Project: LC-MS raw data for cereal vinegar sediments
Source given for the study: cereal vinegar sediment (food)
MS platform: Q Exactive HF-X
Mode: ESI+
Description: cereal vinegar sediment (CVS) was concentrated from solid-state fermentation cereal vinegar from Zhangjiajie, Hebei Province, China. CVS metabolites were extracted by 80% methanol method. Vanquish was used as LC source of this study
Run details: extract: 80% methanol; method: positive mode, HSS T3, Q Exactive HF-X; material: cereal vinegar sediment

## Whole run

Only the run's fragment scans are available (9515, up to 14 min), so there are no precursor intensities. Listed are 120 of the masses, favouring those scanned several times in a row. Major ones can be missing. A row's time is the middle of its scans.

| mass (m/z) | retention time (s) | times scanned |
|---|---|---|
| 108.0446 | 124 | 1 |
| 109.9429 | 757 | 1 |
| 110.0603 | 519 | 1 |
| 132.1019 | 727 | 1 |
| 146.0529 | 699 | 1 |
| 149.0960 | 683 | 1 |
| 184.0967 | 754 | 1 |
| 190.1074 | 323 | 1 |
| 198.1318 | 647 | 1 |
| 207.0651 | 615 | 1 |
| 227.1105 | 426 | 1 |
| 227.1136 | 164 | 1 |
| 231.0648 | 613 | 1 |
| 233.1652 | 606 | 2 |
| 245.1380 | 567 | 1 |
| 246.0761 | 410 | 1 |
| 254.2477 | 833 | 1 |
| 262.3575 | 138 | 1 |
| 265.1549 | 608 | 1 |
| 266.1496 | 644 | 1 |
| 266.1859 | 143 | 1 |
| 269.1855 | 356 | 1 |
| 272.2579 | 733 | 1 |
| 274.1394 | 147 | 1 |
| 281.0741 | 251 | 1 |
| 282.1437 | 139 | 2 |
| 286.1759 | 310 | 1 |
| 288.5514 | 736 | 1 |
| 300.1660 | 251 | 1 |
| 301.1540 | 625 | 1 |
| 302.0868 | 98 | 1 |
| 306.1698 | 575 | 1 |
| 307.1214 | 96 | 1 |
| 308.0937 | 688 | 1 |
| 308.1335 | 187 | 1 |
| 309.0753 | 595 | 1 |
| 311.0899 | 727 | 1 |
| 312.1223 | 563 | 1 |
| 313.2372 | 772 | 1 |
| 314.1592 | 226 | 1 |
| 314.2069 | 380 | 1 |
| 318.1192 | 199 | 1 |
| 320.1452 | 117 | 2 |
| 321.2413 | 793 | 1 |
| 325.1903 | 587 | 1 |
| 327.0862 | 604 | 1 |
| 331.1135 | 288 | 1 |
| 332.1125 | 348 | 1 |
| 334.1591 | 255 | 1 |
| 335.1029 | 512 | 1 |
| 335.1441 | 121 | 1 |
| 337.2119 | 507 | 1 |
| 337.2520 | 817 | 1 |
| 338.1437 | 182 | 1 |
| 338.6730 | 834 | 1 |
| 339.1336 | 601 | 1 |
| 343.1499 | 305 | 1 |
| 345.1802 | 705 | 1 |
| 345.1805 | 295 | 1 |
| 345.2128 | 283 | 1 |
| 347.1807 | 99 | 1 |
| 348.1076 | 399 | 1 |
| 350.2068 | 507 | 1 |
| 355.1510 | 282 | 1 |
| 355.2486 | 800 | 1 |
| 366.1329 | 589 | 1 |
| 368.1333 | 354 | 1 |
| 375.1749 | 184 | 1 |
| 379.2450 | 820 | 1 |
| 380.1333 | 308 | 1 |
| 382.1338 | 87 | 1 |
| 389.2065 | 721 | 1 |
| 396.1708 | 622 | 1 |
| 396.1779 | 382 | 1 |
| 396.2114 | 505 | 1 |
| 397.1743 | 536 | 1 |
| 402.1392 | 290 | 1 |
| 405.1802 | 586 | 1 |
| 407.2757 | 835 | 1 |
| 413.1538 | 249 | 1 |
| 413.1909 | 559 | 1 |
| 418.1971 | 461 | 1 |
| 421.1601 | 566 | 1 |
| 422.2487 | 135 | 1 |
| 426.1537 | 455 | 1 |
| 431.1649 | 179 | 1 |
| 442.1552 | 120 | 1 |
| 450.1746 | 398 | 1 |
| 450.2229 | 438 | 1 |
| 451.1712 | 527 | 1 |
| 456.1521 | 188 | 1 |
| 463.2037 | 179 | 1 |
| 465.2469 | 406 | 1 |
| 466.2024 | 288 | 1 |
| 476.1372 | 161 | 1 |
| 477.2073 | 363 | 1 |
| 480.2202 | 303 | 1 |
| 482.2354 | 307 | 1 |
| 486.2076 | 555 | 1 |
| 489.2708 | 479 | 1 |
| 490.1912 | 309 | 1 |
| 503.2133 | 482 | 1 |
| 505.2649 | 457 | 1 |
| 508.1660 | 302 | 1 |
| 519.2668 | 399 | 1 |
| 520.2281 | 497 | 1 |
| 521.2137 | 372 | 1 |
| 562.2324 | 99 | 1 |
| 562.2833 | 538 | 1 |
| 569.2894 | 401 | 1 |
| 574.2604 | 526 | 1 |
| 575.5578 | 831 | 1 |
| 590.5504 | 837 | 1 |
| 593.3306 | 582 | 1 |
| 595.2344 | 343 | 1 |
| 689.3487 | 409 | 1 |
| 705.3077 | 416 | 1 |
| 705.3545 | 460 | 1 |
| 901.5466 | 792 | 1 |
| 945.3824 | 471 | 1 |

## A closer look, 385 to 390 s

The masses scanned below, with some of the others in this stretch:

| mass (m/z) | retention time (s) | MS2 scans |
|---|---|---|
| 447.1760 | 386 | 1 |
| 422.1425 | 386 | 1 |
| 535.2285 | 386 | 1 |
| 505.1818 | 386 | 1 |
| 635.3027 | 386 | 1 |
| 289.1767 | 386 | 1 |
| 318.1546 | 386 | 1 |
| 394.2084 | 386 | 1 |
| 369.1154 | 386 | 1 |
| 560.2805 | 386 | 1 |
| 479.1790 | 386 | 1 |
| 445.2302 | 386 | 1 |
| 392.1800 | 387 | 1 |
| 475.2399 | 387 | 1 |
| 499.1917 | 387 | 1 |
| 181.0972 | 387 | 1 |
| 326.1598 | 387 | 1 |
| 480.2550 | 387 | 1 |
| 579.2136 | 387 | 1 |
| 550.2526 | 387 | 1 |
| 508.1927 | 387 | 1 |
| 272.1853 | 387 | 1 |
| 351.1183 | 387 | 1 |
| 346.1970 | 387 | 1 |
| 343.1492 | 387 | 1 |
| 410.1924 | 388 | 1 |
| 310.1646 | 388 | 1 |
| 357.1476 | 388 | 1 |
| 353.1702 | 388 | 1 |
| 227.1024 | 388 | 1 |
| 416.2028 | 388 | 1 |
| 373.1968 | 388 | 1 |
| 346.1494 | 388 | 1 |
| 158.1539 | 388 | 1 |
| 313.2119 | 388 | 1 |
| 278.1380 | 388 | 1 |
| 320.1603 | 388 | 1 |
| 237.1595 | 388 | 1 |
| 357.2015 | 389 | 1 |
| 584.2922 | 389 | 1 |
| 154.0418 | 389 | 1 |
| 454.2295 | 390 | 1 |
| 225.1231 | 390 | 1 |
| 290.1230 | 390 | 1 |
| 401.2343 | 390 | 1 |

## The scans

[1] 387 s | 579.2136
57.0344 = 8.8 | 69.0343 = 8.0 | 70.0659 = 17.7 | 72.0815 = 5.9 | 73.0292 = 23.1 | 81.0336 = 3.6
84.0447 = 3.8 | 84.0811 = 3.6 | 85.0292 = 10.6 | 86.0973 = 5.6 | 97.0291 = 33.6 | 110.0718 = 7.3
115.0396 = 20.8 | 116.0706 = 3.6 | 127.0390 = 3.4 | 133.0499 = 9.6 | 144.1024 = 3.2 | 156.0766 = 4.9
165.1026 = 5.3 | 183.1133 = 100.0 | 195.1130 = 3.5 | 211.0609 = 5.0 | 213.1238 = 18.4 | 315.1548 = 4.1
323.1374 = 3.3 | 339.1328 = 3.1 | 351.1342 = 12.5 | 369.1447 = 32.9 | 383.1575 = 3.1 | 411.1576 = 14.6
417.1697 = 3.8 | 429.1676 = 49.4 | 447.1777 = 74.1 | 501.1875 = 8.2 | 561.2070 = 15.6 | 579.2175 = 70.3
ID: Precursor loses H2O to 561.2070. Fragments with one fitting formula: 115.0396 C5H7O3+, 110.0718 C5H8N3+, 97.0291 C5H5O2+, 86.0973 C5H12N+, 85.0292 C4H5O2+, 73.0292 C3H5O2+, 72.0815 C4H10N+, 70.0659 C4H8N+, 69.0343 C4H5O+. Commonly read as 70.0659 (proline immonium), though other structures fit.

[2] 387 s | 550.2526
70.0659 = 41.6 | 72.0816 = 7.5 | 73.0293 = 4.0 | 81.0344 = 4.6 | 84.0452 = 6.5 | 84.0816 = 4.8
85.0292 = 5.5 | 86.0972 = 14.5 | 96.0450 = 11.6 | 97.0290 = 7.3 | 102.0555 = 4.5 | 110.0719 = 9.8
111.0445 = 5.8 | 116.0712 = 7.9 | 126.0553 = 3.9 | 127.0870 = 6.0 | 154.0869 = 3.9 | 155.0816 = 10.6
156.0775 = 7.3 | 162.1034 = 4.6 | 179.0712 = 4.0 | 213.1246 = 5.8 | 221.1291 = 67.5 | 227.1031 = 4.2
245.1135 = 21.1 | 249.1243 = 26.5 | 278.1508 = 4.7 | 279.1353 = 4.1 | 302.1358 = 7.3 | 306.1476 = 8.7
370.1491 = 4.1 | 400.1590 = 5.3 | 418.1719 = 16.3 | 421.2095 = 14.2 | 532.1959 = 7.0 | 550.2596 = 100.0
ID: Fragments with one fitting formula: 162.1034 C9H12N3+, 156.0775 C6H10N3O2+, 154.0869 C8H12NO2+, 127.0870 C6H11N2O+, 126.0553 C6H8NO2+, 116.0712 C5H10NO2+, 111.0445 C6H7O2+, 110.0719 C5H8N3+, 102.0555 C4H8NO2+, 97.0290 C5H5O2+, 96.0450 C5H6NO+, 86.0972 C5H12N+, 85.0292 C4H5O2+, 84.0816 C5H10N+, 84.0452 C4H6NO+, 81.0344 C5H5O+, 73.0293 C3H5O2+, 72.0816 C4H10N+, 70.0659 C4H8N+. Commonly read as 86.0972 (leucine or isoleucine immonium), 70.0659 (proline immonium), though other structures fit.

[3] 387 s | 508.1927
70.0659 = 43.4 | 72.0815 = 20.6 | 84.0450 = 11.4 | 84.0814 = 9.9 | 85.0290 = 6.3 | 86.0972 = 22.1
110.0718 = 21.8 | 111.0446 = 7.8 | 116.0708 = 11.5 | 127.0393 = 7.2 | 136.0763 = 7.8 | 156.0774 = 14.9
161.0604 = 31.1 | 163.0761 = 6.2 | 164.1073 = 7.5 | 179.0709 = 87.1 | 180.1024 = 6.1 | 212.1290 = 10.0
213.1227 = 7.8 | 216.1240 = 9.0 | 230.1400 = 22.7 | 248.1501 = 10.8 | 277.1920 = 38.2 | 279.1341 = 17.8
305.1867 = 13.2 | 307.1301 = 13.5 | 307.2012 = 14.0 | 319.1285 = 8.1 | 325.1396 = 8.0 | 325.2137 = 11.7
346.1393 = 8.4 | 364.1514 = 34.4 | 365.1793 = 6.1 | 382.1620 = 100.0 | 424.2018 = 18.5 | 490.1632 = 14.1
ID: Fragments with one fitting formula: 156.0774 C6H10N3O2+, 136.0763 C8H10NO+, 127.0393 C6H7O3+, 116.0708 C5H10NO2+, 111.0446 C6H7O2+, 110.0718 C5H8N3+, 86.0972 C5H12N+, 85.0290 C4H5O2+, 84.0814 C5H10N+, 84.0450 C4H6NO+, 72.0815 C4H10N+, 70.0659 C4H8N+. Commonly read as 110.0718 (histidine immonium), 86.0972 (leucine or isoleucine immonium), 70.0659 (proline immonium), though other structures fit.

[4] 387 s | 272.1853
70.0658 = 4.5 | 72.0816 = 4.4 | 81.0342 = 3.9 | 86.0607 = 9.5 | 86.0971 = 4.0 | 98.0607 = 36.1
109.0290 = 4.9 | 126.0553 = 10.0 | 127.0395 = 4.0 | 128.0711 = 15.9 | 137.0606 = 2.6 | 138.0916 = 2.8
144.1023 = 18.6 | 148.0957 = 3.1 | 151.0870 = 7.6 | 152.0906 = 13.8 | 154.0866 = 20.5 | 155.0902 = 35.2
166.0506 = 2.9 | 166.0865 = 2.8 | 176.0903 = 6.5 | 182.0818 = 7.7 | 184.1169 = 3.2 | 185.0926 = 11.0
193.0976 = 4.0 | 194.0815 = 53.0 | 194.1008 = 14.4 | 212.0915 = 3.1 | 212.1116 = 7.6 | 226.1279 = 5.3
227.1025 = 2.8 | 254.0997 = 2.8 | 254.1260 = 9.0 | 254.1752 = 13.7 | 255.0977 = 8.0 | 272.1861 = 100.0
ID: Precursor loses H2O to 254.1752. Fragments with one fitting formula: 154.0866 C8H12NO2+, 144.1023 C7H14NO2+, 138.0916 C8H12NO+, 128.0711 C6H10NO2+, 127.0395 C6H7O3+, 126.0553 C6H8NO2+, 98.0607 C5H8NO+, 86.0971 C5H12N+, 86.0607 C4H8NO+, 81.0342 C5H5O+, 72.0816 C4H10N+, 70.0658 C4H8N+.

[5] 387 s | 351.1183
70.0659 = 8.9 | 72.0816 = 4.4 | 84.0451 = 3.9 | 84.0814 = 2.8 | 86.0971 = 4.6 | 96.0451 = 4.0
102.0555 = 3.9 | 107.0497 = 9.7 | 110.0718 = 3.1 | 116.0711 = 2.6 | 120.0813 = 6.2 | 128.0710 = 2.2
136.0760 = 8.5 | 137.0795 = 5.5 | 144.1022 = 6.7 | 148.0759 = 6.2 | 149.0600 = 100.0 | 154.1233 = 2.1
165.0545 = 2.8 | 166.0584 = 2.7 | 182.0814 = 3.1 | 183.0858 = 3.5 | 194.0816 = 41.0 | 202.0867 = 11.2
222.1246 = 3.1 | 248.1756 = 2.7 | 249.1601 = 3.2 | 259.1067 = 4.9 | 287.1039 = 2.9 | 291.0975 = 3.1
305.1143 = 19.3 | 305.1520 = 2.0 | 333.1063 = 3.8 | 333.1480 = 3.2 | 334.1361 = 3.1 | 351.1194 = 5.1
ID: C16H19N2O7+; most likely C16H18N2O7 as [M+H]+. No structure assigned.
Peaks: 70.0659 = C4H8N+ | 72.0816 = C4H10N+ | 86.0971 = C5H12N+ | 107.0497 = C7H7O+ | 120.0813 = C8H10N+ | 136.0760 = C8H10NO+ | 144.1022 = C7H14NO2+ | 148.0759 = C9H10NO+ | 149.0600 = C9H9O2+ | 194.0816 = C10H12NO3+ | 202.0867 = C12H12NO2+ | 305.1143 = C15H17N2O5+ (CH2O2 lost) | 351.1194 = C16H19N2O7+ precursor

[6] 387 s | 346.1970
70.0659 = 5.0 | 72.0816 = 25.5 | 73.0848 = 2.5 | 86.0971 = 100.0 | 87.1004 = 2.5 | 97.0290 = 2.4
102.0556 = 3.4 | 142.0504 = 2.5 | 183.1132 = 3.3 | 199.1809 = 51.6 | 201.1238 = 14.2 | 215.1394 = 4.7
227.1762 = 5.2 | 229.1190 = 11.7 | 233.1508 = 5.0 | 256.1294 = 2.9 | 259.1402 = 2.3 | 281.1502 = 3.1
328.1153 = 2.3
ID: C15H28N3O6+; most likely C15H27N3O6 as [M+H]+. No structure assigned.
Peaks: 70.0659 = C4H8N+ | 72.0816 = C4H10N+ | 86.0971 = C5H12N+ | 199.1809 = C11H23N2O+ | 201.1238 = C9H17N2O3+ | 215.1394 = C10H19N2O3+ | 227.1762 = C12H23N2O2+ | 229.1190 = C10H17N2O4+ | 233.1508 = C10H21N2O4+
Ranked candidates for C15H27N3O6 [M+H]+: Leu-Asp-Val, CC(C)CC(N)C(=O)NC(CC(=O)O)C(=O)NC(C(=O)O)C(C)C 16% | Ile-Asp-Val, CCC(C)C(N)C(=O)NC(CC(=O)O)C(=O)NC(C(=O)O)C(C)C 6% | Glu-Val-Val, CC(C)C(NC(=O)C(NC(=O)C(N)CCC(=O)O)C(C)C)C(=O)O 5% | Asp-Leu-Val, CC(C)CC(NC(=O)C(N)CC(=O)O)C(=O)NC(C(=O)O)C(C)C 4% | something else 69%

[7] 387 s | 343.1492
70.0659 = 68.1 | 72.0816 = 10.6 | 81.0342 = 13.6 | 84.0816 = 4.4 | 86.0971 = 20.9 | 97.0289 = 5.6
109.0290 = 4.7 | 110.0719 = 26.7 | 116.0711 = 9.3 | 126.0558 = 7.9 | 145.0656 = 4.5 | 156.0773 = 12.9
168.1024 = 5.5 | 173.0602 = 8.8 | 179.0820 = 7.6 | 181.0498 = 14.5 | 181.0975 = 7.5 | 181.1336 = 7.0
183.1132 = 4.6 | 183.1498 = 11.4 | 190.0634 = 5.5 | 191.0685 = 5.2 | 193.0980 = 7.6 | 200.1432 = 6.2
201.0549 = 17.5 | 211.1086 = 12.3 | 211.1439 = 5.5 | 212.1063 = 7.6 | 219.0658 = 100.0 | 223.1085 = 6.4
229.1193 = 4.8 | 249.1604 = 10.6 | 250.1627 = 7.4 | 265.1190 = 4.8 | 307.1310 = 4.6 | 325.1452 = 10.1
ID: Best ion formula, uncertain: C15H23N2O7+. Another ion of the same compound would help confirm this.
Peaks: 70.0659 = C4H8N+ | 72.0816 = C4H10N+ | 81.0342 = C5H5O+ | 84.0816 = C5H10N+ | 86.0971 = C5H12N+ | 97.0289 = C5H5O2+ | 109.0290 = C6H5O2+ | 116.0711 = C5H10NO2+ | 126.0558 = C6H8NO2+ | 145.0656 = C10H9O+ | 168.1024 = C9H14NO2+ | 173.0602 = C11H9O2+ | 179.0820 = C9H11N2O2+ | 181.0498 = C9H9O4+ | 181.0975 = C9H13N2O2+ | 181.1336 = C10H17N2O+ | 183.1132 = C9H15N2O2+ | 183.1498 = C10H19N2O+ | 193.0980 = C10H13N2O2+ | 201.0549 = C12H9O3+ | 211.1086 = C10H15N2O3+ | 219.0658 = C12H11O4+ | 223.1085 = C11H15N2O3+ | 229.1193 = C10H17N2O4+ | 265.1190 = C13H17N2O4+ (C2H6O3 lost) | 307.1310 = C15H19N2O5+ (2 H2O lost)

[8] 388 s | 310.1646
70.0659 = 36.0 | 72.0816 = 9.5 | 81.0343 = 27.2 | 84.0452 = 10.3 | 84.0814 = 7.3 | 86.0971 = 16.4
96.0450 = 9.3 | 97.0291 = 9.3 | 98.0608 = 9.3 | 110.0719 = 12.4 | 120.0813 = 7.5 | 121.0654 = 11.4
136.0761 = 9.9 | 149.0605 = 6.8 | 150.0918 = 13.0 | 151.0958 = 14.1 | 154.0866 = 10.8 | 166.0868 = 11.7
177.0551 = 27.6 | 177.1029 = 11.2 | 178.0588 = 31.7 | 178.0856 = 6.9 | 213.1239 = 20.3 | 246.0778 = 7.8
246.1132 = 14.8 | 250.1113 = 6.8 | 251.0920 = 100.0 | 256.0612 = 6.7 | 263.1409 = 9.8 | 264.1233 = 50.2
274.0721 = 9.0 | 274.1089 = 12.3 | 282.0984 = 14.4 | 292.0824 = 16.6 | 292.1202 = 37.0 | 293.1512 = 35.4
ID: Best ion formula, uncertain: C16H24NO5+.
Peaks: 70.0659 = C4H8N+ | 72.0816 = C4H10N+ | 81.0343 = C5H5O+ | 84.0452 = C4H6NO+ | 84.0814 = C5H10N+ | 86.0971 = C5H12N+ | 96.0450 = C5H6NO+ | 97.0291 = C5H5O2+ | 98.0608 = C5H8NO+ | 120.0813 = C8H10N+ | 121.0654 = C8H9O+ | 136.0761 = C8H10NO+ | 149.0605 = C9H9O2+ | 150.0918 = C9H12NO+ | 154.0866 = C8H12NO2+ | 166.0868 = C9H12NO2+ | 177.0551 = C10H9O3+ | 246.1132 = C14H16NO3+ | 251.0920 = C13H15O5+ (C3H9N lost) | 264.1233 = C14H18NO4+ (C2H6O lost)

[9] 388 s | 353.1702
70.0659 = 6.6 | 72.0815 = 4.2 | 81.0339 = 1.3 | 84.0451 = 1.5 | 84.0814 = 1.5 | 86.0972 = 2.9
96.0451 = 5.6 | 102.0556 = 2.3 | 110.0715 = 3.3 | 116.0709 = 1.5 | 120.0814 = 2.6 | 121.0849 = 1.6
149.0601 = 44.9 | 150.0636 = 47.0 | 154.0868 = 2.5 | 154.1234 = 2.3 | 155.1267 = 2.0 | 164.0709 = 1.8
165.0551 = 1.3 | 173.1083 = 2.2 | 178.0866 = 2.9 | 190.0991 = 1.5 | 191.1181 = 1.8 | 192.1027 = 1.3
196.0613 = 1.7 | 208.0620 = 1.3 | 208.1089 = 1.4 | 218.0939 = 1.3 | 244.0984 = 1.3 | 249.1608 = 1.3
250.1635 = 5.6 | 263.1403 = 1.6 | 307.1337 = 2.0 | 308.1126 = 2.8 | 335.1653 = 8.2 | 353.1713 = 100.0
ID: Best ion formula, uncertain: C17H25N2O6+. This scan alone may not settle the call.
Peaks: 70.0659 = C4H8N+ | 72.0815 = C4H10N+ | 86.0972 = C5H12N+ | 96.0451 = C5H6NO+ | 102.0556 = C4H8NO2+ | 120.0814 = C8H10N+ | 149.0601 = C9H9O2+ | 154.0868 = C8H12NO2+ | 154.1234 = C9H16NO+ | 173.1083 = C11H13N2+ | 178.0866 = C10H12NO2+ | 353.1713 = C17H25N2O6+ precursor

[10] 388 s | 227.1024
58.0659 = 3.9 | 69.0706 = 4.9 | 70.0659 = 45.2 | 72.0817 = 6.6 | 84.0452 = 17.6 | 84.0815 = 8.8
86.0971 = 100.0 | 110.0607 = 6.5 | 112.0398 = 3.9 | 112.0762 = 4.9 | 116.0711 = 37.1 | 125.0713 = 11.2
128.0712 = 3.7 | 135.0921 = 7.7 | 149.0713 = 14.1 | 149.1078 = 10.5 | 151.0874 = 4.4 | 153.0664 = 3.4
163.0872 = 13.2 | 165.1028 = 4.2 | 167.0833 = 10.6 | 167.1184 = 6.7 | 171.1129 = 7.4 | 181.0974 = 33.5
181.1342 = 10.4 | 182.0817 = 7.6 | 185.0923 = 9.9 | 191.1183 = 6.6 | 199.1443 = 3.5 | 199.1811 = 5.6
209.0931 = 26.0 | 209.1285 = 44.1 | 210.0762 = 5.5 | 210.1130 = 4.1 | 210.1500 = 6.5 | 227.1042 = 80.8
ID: C10H15N2O4+; most likely C10H14N2O4 as [M+H]+. No structure assigned. Class: Carboxylic acids and derivatives.
Peaks: 69.0706 = C5H9+ | 70.0659 = C4H8N+ | 72.0817 = C4H10N+ | 84.0452 = C4H6NO+ | 84.0815 = C5H10N+ | 86.0971 = C5H12N+ | 110.0607 = C6H8NO+ | 112.0762 = C6H10NO+ | 116.0711 = C5H10NO2+ | 125.0713 = C6H9N2O+ | 135.0921 = C8H11N2+ (C2H4O4 lost) | 149.0713 = C8H9N2O+ (C2H6O3 lost) | 149.1078 = C9H13N2+ (CH2O4 lost) | 151.0874 = C8H11N2O+ (C2H4O3 lost) | 163.0872 = C9H11N2O+ (CH2O2 + H2O lost) | 165.1028 = C9H13N2O+ (CH2O3 lost) | 167.0833 = C8H11N2O2+ (C2H4O2 lost) | 171.1129 = C8H15N2O2+ (C2O2 lost) | 181.0974 = C9H13N2O2+ (CH2O2 lost) | 182.0817 = C9H12NO3+ (CH3NO lost) | 185.0923 = C8H13N2O3+ (C2H2O lost) | 209.0931 = C10H13N2O3+ (H2O lost) | 210.0762 = C10H12NO4+ (NH3 lost) | 227.1042 = C10H15N2O4+ precursor

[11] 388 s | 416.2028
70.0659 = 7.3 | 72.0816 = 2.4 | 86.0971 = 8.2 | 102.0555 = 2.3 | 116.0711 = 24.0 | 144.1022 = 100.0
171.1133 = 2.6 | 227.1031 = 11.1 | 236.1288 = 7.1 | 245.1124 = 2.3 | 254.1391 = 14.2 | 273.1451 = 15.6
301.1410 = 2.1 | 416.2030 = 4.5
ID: Best ion formula, uncertain: C18H30N3O8+.
Peaks: 70.0659 = C4H8N+ | 86.0971 = C5H12N+ | 116.0711 = C5H10NO2+ | 144.1022 = C7H14NO2+ | 227.1031 = C10H15N2O4+ | 236.1288 = C13H18NO3+ | 254.1391 = C13H20NO4+ | 273.1451 = C12H21N2O5+ | 416.2030 = C18H30N3O8+ precursor

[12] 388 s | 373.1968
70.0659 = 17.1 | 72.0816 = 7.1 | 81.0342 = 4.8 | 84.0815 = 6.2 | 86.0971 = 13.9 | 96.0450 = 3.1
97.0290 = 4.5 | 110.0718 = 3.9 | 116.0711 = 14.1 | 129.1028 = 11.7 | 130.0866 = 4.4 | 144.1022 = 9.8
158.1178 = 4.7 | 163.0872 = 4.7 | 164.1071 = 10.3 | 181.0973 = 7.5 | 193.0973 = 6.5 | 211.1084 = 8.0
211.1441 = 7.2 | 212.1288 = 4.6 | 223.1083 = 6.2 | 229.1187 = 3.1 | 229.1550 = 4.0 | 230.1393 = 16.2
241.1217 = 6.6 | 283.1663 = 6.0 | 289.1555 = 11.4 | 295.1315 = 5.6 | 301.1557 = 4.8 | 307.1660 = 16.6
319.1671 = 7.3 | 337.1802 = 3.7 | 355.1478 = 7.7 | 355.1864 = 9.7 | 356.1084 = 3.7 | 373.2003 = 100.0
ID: Best ion formula, uncertain: C17H29N2O7+.
Peaks: 70.0659 = C4H8N+ | 72.0816 = C4H10N+ | 81.0342 = C5H5O+ | 84.0815 = C5H10N+ | 86.0971 = C5H12N+ | 96.0450 = C5H6NO+ | 97.0290 = C5H5O2+ | 116.0711 = C5H10NO2+ | 129.1028 = C6H13N2O+ | 130.0866 = C6H12NO2+ | 144.1022 = C7H14NO2+ | 158.1178 = C8H16NO2+ | 163.0872 = C9H11N2O+ | 164.1071 = C10H14NO+ | 181.0973 = C9H13N2O2+ | 193.0973 = C10H13N2O2+ | 211.1084 = C10H15N2O3+ | 211.1441 = C11H19N2O2+ | 212.1288 = C11H18NO3+ | 223.1083 = C11H15N2O3+ | 229.1187 = C10H17N2O4+ | 229.1550 = C11H21N2O3+ | 230.1393 = C11H20NO4+ | 283.1663 = C14H23N2O4+ (C3H6O3 lost) | 289.1555 = C16H21N2O3+ | 301.1557 = C17H21N2O3+ | 307.1660 = C16H23N2O4+ | 319.1671 = C17H23N2O4+ (3 H2O lost) | 373.2003 = C17H29N2O7+ precursor

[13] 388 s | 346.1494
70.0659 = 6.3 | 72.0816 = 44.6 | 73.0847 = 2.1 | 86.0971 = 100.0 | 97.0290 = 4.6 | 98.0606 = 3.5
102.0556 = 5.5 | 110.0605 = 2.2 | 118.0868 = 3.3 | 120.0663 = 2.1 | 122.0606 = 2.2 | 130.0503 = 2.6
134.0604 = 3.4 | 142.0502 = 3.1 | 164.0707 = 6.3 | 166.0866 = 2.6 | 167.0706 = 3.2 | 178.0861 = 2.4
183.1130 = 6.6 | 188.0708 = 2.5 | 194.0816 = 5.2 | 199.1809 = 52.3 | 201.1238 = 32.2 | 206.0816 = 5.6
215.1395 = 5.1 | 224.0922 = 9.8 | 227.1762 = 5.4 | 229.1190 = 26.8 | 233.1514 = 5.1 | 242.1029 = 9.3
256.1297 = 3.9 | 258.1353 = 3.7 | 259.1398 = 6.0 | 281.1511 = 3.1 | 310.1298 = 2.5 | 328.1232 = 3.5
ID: Best ion formula, uncertain: C15H24NO8+.
Peaks: 70.0659 = C4H8N+ | 72.0816 = C4H10N+ | 86.0971 = C5H12N+ | 97.0290 = C5H5O2+ | 102.0556 = C4H8NO2+ | 164.0707 = C9H10NO2+ | 194.0816 = C10H12NO3+ | 224.0922 = C11H14NO4+ | 242.1029 = C11H16NO5+

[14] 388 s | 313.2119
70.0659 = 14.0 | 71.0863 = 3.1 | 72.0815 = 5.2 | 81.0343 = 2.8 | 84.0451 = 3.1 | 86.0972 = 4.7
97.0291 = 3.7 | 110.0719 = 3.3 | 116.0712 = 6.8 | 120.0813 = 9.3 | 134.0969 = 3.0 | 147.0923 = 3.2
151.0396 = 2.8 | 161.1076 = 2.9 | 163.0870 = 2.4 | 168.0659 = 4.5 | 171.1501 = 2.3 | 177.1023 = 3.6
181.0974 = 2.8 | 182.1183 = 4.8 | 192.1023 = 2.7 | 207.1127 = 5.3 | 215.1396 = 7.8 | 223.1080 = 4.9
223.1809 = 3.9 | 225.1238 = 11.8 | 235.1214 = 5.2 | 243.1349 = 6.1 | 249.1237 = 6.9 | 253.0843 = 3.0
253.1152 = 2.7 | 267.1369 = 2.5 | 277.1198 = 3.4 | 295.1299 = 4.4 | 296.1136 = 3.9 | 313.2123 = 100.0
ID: Fragments with one fitting formula: 171.1501 C9H19N2O+, 134.0969 C9H12N+, 120.0813 C8H10N+, 116.0712 C5H10NO2+, 110.0719 C5H8N3+, 97.0291 C5H5O2+, 86.0972 C5H12N+, 84.0451 C4H6NO+, 81.0343 C5H5O+, 72.0815 C4H10N+, 71.0863 C5H11+, 70.0659 C4H8N+. Commonly read as 120.0813 (phenylalanine immonium), 110.0719 (histidine immonium), 86.0972 (leucine or isoleucine immonium), though other structures fit. Formula candidates: C16H29N2O4+, score 0.41.

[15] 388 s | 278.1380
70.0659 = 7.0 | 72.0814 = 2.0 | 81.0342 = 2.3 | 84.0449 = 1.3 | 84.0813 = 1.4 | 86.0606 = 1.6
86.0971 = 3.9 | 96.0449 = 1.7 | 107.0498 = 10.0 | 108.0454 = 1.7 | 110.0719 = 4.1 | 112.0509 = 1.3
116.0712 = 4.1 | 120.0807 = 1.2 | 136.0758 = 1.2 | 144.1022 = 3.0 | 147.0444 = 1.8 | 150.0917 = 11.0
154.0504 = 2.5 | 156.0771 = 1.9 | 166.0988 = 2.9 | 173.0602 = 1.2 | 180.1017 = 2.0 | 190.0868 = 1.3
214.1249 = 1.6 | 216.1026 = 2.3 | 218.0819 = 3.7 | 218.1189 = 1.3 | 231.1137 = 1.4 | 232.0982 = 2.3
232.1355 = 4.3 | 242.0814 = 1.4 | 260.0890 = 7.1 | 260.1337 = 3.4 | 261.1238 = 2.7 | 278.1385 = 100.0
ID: C15H20NO4+; most likely C15H19NO4 as [M+H]+. No structure assigned.
Peaks: 70.0659 = C4H8N+ | 72.0814 = C4H10N+ | 81.0342 = C5H5O+ | 84.0449 = C4H6NO+ | 84.0813 = C5H10N+ | 86.0606 = C4H8NO+ | 86.0971 = C5H12N+ | 96.0449 = C5H6NO+ | 107.0498 = C7H7O+ | 108.0454 = C6H6NO+ | 116.0712 = C5H10NO2+ | 120.0807 = C8H10N+ | 136.0758 = C8H10NO+ | 144.1022 = C7H14NO2+ | 147.0444 = C9H7O2+ | 150.0917 = C9H12NO+ | 154.0504 = C7H8NO3+ | 166.0988 = C10H14O2+• | 173.0602 = C11H9O2+ | 190.0868 = C11H12NO2+ (C4H8O2 lost) | 216.1026 = C13H14NO2+ (C2H6O2 lost) | 218.0819 = C12H12NO3+ (C3H8O lost) | 218.1189 = C13H16NO2+ (C2H4O2 lost) | 232.0982 = C13H14NO3+ (C2H6O lost) | 278.1385 = C15H20NO4+ precursor

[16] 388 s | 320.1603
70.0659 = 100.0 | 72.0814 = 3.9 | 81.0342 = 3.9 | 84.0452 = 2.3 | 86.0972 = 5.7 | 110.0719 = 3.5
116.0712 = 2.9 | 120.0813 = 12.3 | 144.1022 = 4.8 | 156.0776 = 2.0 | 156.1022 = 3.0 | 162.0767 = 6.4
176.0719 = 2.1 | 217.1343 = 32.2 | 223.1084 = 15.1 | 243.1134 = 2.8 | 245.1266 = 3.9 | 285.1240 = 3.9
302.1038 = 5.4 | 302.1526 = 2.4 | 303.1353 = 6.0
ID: [M+H]+ of C16H21N3O4; a weak lead is Pro-Phe-Gly, O=C(O)CNC(=O)C(Cc1ccccc1)NC(=O)C1CCCN1 or something close to it.
Peaks: 70.0659 = C4H8N+ | 86.0972 = C5H12N+ | 120.0813 = C8H10N+ | 144.1022 = C7H14NO2+ | 162.0767 = C6H12NO4+ | 217.1343 = C13H17N2O+ | 223.1084 = C11H15N2O3+ (C5H7NO lost) | 303.1353 = C16H19N2O4+ (NH3 lost)
Ranked candidates for C16H21N3O4 [M+H]+: Pro-Phe-Gly, O=C(O)CNC(=O)C(Cc1ccccc1)NC(=O)C1CCCN1 37% | something else 63%

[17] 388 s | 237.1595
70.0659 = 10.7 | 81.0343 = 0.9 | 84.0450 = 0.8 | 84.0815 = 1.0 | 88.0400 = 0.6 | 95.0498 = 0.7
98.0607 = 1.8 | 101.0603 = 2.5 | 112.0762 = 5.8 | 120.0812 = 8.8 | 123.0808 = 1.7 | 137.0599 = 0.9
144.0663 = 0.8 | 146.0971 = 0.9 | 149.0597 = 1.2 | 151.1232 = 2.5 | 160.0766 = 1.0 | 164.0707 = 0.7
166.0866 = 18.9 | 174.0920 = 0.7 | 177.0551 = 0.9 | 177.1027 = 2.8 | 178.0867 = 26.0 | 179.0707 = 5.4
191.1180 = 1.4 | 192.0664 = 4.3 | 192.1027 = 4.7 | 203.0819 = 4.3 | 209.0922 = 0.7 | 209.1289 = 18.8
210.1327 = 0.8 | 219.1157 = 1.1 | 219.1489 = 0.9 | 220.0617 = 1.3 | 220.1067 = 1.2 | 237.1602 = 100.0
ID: The ion is C13H21N2O2+.
Peaks: 70.0659 = C4H8N+ | 98.0607 = C5H8NO+ | 101.0603 = C5H9O2+ | 112.0762 = C6H10NO+ | 120.0812 = C8H10N+ | 123.0808 = C8H11O+ | 149.0597 = C9H9O2+ (C4H12N2 lost) | 151.1232 = C9H15N2+ (C4H6O2 lost) | 166.0866 = C9H12NO2+ (C4H9N lost) | 177.1027 = C10H13N2O+ (C3H8O lost) | 178.0867 = C10H12NO2+ (C3H9N lost) | 191.1180 = C11H15N2O+ (C2H6O lost) | 192.1027 = C11H14NO2+ (C2H7N lost) | 209.1289 = C11H17N2O2+ (C2H4 lost) | 237.1602 = C13H21N2O2+ precursor

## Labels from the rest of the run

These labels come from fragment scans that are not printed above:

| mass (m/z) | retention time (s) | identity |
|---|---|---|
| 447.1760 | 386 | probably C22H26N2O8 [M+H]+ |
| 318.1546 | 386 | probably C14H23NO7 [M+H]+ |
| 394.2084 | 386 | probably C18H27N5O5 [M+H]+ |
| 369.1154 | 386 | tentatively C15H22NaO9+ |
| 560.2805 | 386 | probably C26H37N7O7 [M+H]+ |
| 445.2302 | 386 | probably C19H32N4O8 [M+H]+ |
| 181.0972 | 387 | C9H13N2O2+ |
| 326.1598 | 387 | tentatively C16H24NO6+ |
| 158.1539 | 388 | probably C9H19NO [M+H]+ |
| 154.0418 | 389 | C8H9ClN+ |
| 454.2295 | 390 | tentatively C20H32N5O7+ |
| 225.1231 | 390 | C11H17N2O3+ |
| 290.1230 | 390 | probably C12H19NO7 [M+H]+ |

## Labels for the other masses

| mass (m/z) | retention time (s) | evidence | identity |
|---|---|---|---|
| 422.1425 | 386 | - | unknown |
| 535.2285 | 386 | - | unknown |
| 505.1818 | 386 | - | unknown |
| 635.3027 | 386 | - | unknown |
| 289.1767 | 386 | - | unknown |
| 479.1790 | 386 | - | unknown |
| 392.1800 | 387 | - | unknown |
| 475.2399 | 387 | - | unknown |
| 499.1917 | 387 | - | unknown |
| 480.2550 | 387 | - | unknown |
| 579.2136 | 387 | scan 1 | unknown |
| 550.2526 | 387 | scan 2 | unknown |
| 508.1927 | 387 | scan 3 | unknown |
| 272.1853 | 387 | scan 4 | unknown |
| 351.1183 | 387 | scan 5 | probably C16H18N2O7 [M+H]+ |
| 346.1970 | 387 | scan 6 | probably C15H27N3O6 [M+H]+ |
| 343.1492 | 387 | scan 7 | tentatively C15H23N2O7+ |
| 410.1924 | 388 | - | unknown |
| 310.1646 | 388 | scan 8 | tentatively C16H24NO5+ |
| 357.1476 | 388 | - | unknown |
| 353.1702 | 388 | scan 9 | tentatively C17H25N2O6+ |
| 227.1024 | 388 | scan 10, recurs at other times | probably C10H14N2O4 [M+H]+ (perhaps background, or a peak's tail) |
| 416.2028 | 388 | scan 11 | tentatively C18H30N3O8+ |
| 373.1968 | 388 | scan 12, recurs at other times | tentatively C17H29N2O7+ (perhaps background, or a peak's tail) |
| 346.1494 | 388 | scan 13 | tentatively C15H24NO8+ |
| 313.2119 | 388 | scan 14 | unknown |
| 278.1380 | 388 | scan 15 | probably C15H19NO4 [M+H]+ |
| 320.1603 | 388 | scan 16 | tentatively Pro-Phe-Gly or an isomer, C16H21N3O4 [M+H]+ |
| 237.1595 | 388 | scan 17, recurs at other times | C13H21N2O2+ (perhaps background, or a peak's tail) |
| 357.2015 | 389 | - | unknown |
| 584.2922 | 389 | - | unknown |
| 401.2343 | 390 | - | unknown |